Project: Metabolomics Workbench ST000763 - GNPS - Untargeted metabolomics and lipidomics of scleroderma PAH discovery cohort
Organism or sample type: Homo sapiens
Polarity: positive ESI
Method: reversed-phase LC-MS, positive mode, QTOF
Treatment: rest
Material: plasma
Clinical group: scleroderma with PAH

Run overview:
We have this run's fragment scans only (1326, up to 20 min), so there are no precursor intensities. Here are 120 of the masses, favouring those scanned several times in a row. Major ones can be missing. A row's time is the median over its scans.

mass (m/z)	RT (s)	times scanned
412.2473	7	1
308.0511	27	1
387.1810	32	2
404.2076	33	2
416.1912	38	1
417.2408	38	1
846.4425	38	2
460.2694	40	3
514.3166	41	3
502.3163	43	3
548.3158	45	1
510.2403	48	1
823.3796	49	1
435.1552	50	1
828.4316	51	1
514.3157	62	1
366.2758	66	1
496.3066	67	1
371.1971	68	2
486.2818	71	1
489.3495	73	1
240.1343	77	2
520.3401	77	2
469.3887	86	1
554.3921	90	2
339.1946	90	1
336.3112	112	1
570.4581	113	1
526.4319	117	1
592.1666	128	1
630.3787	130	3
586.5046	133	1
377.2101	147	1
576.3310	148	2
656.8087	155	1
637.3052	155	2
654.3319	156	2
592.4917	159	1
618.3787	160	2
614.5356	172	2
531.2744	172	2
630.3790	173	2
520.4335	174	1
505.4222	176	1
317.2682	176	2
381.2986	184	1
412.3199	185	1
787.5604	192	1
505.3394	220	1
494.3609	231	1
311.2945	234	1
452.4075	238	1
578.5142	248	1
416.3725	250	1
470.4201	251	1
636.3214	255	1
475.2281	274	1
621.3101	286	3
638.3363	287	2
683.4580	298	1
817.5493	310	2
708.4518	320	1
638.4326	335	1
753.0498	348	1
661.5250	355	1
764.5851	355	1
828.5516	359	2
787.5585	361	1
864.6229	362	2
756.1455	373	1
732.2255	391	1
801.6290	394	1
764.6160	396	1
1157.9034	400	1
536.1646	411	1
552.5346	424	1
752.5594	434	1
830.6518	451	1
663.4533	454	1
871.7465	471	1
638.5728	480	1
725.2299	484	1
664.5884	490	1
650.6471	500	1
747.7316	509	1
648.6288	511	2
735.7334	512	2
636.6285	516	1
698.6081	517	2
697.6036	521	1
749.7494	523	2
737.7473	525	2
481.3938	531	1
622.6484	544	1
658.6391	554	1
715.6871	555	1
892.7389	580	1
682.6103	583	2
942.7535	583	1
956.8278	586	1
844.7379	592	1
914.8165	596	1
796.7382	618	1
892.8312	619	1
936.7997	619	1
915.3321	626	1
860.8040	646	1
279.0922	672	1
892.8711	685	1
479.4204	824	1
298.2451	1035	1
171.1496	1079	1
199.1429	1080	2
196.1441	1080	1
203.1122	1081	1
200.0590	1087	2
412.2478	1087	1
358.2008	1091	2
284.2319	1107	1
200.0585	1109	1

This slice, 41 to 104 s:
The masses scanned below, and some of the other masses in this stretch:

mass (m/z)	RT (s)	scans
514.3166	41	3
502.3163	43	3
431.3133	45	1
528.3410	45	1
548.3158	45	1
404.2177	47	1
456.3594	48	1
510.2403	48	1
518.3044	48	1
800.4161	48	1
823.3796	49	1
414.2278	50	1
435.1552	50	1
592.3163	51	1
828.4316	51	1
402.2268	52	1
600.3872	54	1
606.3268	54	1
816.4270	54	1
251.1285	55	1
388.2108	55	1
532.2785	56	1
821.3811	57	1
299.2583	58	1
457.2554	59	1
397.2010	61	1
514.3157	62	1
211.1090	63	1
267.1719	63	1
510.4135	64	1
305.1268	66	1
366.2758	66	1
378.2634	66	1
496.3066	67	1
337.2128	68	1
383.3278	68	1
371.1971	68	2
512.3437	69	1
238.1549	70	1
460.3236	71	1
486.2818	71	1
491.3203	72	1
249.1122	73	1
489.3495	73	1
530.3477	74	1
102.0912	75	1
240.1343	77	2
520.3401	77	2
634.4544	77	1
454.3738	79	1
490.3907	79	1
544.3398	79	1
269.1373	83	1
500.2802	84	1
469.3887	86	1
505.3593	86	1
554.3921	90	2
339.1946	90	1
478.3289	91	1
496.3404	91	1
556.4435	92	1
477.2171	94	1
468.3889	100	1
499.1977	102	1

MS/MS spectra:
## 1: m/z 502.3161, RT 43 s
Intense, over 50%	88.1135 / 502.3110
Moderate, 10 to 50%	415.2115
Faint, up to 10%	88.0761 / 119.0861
Fragments with one fitting formula: 119.0861 C9H11+, 88.0761 C4H10NO+. No confident formula. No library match.

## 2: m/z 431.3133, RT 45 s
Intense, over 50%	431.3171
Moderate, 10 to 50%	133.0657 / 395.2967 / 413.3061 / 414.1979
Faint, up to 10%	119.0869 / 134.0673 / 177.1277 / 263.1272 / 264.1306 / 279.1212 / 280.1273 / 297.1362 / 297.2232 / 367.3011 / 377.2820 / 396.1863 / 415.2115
Likely CC(CCCC(C)C1CCC2C3C(O)CC4=CC(=O)CCC4(C)C3CCC12C)C(=O)O (C27H42O4, [M+H]+). Class: Steroids and steroid derivatives.
Assigned peaks: 431.3171 precursor; 413.3061 C27H41O3+ loss of H2O; 395.2967 C27H39O2+ loss of 2 H2O; 377.2820 C27H37O+ loss of 3 H2O; 367.3011 C26H39O+ loss of CH2O2 + H2O; 297.2232 C21H29O+ loss of C6H14O3; 263.1272 C15H19O4+ loss of C12H24; 177.1277 C12H17O+; 133.0657 C9H9O+
Chance of each structure for C27H42O4 [M+H]+: CC(CCCC(C)C1CCC2C3C(O)CC4=CC(=O)CCC4(C)C3CCC12C)C(=O)O 74%; CC(CCCC(C)C1(O)CCC2C3CCC4=CC(=O)CCC4(C)C3CCC21C)C(=O)O 4%; other 22%

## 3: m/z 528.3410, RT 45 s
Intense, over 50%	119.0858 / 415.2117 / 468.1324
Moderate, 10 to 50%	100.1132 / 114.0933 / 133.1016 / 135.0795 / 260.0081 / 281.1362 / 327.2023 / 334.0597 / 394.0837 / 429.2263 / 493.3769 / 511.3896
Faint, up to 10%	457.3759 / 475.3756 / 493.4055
Fragments with one fitting formula: 133.1016 C10H13+, 119.0858 C9H11+. No confident formula. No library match.

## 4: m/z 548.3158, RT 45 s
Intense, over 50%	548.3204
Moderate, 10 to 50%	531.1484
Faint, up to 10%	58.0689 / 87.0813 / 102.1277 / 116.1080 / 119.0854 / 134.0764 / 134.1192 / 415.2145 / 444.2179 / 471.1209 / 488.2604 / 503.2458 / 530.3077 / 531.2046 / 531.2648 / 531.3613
Neutral losses: H2O to 530.3077. Fragments with one fitting formula: 119.0854 C9H11+, 116.1080 C6H14NO+, 102.1277 C6H16N+, 87.0813 C5H11O+. No confident formula. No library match.

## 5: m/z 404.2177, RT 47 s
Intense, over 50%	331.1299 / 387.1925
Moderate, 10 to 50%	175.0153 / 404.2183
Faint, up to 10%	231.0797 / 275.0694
Likely metal adduct ion.

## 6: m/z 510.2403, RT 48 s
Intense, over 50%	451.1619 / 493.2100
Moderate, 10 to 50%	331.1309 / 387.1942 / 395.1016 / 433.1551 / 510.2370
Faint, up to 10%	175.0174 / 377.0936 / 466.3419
Ion C22H42NO8P2+, likely [M+NH4]+ of C22H38O8P2; structure open.
Assigned peaks: 510.2370 precursor; 493.2100 C22H39O8P2+ loss of NH3; 433.1551 C19H31O7P2+; 395.1016 C15H25O8P2+ loss of C7H17N

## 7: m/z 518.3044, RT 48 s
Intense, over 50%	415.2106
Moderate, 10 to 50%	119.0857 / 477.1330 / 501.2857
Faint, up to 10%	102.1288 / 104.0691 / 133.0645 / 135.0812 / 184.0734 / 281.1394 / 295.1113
Fragments with one fitting formula: 135.0812 C9H11O+, 119.0857 C9H11+. No confident formula. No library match.

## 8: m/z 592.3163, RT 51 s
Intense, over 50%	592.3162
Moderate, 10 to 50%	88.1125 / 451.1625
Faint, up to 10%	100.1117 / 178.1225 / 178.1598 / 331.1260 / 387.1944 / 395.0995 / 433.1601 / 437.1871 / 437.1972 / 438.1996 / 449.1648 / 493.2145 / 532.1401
Fragments with one fitting formula: 100.1117 C6H14N+, 88.1125 C5H14N+. No confident formula. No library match.

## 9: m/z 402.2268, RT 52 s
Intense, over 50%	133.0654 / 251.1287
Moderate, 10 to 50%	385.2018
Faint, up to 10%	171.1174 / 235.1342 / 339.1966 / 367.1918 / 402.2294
Best ion formula, uncertain: C23H32NO5+.
Assigned peaks: 402.2294 precursor; 385.2018 C23H29O5+ loss of NH3; 367.1918 C23H27O4+ loss of H2O + NH3; 339.1966 C22H27O3+ loss of CH5NO2; 251.1287 C14H19O4+ loss of C9H13NO; 235.1342 C14H19O3+ loss of C9H13NO2; 171.1174 C13H15+; 133.0654 C9H9O+

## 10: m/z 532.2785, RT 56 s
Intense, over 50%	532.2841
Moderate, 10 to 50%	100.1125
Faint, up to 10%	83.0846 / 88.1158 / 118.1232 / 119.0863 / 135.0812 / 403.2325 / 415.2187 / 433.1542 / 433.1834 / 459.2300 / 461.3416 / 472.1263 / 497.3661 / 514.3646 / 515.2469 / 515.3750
Fragments with one fitting formula: 135.0812 C9H11O+, 119.0863 C9H11+, 118.1232 C6H16NO+, 100.1125 C6H14N+. No confident formula. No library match.

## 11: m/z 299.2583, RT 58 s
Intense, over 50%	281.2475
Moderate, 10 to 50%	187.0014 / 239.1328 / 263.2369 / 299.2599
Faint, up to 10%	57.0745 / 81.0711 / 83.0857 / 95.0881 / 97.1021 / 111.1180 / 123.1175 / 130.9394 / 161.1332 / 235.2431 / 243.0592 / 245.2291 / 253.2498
Ion C18H35O3+, likely [M+H]+ of C18H34O3; structure open. Class: Fatty Acyls.
Assigned peaks: 299.2599 precursor; 281.2475 C18H33O2+ loss of H2O; 263.2369 C18H31O+ loss of 2 H2O; 235.2431 C17H31+ loss of CH2O2 + H2O; 83.0857 C6H11+
Chance of each structure for C18H34O3 [M+H]+: 10-Oxooctadecanoic acid, CCCCCCCCC(=O)CCCCCCCCC(=O)O 16%; FA 18:1+1O, CCCCCCCCC1OC1CCCCCCCC(=O)O 7%; 9-Oxooctadecanoic acid, CCCCCCCCCC(=O)CCCCCCCC(=O)O 4%; 8-oxo-octadecanoic acid, CCCCCCCCCCC(=O)CCCCCCC(=O)O 4%; other 69%

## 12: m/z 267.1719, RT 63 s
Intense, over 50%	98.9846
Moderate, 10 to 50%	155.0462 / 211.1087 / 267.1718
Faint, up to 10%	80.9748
[M+H]+ of C12H27O4P: Tributyl phosphate, CCCCOP(=O)(OCCCC)OCCCC. Class: Organic phosphoric acids and derivatives.
Assigned peaks: 267.1718 precursor; 211.1087 C8H20O4P+ (piece *OP(=O)(OCCCC)OCCCC); 155.0462 C4H12O4P+ loss of C8H16; 98.9846 H4O4P+ loss of C12H24
Chance of each structure for C12H27O4P [M+H]+: Tributyl phosphate, CCCCOP(=O)(OCCCC)OCCCC 92%; other 8%

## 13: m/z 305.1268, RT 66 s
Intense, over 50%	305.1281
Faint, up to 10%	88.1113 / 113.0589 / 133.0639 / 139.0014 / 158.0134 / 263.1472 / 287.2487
Elutes with scan 12, and together they fit one molecule, C12H27O4P, as [M+H]+ there and [M+K]+ here. So this ion is probably C12H27KO4P+.

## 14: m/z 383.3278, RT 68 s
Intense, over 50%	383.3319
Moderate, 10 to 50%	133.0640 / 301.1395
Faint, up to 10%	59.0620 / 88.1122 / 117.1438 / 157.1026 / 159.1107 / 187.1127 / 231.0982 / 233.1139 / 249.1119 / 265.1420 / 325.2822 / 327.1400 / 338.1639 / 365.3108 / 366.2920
Fragments with one fitting formula: 88.1122 C5H14N+. No confident formula. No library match.

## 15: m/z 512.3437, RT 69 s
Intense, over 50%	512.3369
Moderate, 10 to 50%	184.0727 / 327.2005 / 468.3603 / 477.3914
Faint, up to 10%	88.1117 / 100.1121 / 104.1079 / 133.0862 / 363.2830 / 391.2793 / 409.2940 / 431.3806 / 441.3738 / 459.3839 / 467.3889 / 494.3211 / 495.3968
Fragments with one fitting formula: 133.0862 C6H13O3+, 104.1079 C5H14NO+, 100.1121 C6H14N+, 88.1117 C5H14N+. Possible markers: 133.0862 (polyethylene glycol unit), 104.1079 (choline). No confident formula. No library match.

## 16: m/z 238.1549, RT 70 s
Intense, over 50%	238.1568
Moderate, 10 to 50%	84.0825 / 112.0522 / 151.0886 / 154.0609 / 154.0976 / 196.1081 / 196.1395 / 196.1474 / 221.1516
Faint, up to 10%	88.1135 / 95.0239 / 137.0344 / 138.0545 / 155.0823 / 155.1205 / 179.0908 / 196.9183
Best ion formula, uncertain: C12H20N3O2+. This scan alone may not settle the call.

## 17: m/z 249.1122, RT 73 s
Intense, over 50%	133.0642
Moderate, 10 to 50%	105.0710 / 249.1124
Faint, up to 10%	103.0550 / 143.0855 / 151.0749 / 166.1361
Composition C14H17O4+; not identified further.
Assigned peaks: 249.1124 precursor; 133.0642 C9H9O+ loss of C5H8O3

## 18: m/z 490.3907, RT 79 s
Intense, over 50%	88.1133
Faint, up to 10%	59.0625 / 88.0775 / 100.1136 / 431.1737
Best ion formula, uncertain: C30H52NO4+. This ion alone may not settle the call.

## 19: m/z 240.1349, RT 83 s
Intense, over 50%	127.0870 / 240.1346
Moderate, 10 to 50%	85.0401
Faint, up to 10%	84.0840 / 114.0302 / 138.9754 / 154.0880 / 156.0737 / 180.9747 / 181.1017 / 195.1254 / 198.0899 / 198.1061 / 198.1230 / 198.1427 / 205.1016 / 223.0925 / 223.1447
Fragments with one fitting formula: 127.0870 C6H11N2O+, 85.0401 C3H5N2O+. Ranked ion formulas (unconfirmed): C11H18N3O3+, score 0.39. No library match.

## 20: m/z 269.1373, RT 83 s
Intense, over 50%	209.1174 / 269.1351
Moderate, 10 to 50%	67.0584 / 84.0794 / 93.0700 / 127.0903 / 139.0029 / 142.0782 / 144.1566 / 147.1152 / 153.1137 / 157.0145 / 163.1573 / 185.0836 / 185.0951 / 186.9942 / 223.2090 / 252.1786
Neutral losses: C2H4O2 to 209.1174. Fragments with one fitting formula: 93.0700 C7H9+. No confident formula. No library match.

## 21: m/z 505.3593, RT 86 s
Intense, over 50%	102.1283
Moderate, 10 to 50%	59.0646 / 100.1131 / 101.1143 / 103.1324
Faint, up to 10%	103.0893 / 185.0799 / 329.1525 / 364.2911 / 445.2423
Fragments with one fitting formula: 102.1283 C6H16N+, 100.1131 C6H14N+. No confident formula. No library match.

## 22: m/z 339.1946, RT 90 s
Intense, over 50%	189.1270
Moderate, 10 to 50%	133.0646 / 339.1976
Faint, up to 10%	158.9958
Composition C22H27O3+; not identified further.
Assigned peaks: 339.1976 precursor; 189.1270 C13H17O+ loss of C9H10O2; 133.0646 C9H9O+

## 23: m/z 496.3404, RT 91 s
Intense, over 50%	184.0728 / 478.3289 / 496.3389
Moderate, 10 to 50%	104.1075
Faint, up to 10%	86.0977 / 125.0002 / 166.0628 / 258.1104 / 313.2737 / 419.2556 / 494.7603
Level 3: LPC 16:0 | C24H50NO7P | [M+H]+. The spectrum gives chain length, not branching or attachment site.
Assigned peaks: 496.3389 precursor; 478.3289 C24H49NO6P+ loss of H2O; 419.2556 C21H40O6P+; 313.2737 C19H37O3+ loss of C5H14NO4P; 258.1104 C8H21NO6P+; 184.0728 C5H15NO4P+; 166.0628 C5H13NO3P+; 125.0002 C2H6O4P+; 104.1075 C5H14NO+

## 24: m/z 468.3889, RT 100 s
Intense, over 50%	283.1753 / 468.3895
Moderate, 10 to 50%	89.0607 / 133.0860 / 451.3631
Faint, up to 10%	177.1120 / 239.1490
Ion C24H54NO7+, likely [M+NH4]+ of C24H50O7; structure open. Class: Organooxygen compounds.
Assigned peaks: 468.3895 precursor; 451.3631 C24H51O7+ loss of NH3; 283.1753 C12H27O7+ loss of C12H27N
Chance of each structure for C24H50O7 [M+NH4]+: Hexaethylene glycol monododecyl ether, CCCCCCCCCCCCOCCOCCOCCOCCOCCOCCO 45%; CCCCCCCCCCC(C)OCCOCCOCCOCCOCCOCCO (in silico) 4%; CCCCCCCC(CCCC)OCCOCCOCCOCCOCCOCCO 3%; other 48%

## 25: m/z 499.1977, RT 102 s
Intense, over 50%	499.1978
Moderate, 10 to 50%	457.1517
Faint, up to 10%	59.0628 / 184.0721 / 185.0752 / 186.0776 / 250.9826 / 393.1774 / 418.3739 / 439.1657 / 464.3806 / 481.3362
Best ion formula, uncertain: C22H38NaO7P2+. This ion alone may not settle the call.
Assigned peaks: 499.1978 precursor; 457.1517 C19H32NaO7P2+ loss of C3H6

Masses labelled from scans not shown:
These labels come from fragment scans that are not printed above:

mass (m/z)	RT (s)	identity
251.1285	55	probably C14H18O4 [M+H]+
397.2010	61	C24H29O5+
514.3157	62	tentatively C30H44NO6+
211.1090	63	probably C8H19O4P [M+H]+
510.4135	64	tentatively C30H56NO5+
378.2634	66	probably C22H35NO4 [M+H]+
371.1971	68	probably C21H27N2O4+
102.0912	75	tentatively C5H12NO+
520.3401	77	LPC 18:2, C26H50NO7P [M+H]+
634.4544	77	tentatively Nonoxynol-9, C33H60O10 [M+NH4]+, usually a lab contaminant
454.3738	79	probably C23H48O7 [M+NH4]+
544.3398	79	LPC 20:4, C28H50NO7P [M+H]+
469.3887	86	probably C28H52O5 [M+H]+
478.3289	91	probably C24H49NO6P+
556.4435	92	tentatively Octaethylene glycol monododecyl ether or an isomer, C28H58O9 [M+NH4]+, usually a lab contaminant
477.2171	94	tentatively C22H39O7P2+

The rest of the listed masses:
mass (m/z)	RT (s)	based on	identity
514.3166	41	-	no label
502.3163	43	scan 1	no label
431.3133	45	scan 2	likely CC(CCCC(C)C1CCC2C3C(O)CC4=CC(=O)CCC4(C)C3CCC12C)C(=O)O, C27H42O4 [M+H]+
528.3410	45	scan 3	no label
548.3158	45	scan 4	no label
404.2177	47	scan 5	probably a metal adduct ion
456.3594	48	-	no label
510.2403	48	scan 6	probably C22H38O8P2 [M+NH4]+
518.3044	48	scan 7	no label
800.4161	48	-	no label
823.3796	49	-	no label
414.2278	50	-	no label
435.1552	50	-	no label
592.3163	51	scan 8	no label
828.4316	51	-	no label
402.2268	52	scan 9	tentatively C23H32NO5+
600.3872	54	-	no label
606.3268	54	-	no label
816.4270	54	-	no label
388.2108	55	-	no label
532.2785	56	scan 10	no label
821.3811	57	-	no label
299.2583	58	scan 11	probably C18H34O3 [M+H]+
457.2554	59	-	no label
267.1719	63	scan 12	Tributyl phosphate, C12H27O4P [M+H]+, usually a lab contaminant
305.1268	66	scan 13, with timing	probably [M+K]+ of the molecule that gives 267.1719 (Tributyl phosphate), usually a lab contaminant
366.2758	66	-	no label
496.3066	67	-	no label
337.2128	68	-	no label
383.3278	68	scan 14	no label
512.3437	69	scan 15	no label
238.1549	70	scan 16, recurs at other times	tentatively C12H20N3O2+ (perhaps background, or a peak's tail)
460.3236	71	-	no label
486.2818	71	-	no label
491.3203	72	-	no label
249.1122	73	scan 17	C14H17O4+
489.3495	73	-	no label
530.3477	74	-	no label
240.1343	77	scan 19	no label
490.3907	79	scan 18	tentatively C30H52NO4+
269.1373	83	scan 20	no label
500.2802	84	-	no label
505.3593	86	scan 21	no label
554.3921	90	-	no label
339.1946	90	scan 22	C22H27O3+
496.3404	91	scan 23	LPC 16:0, C24H50NO7P [M+H]+
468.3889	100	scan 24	probably C24H50O7 [M+NH4]+
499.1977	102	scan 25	tentatively C22H38NaO7P2+

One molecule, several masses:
- At 63 s, 2 masses probably come from one molecule, Tributyl phosphate (C12H27O4P), usually a lab contaminant: 267.1719 [M+H]+ and 305.1268 [M+K]+.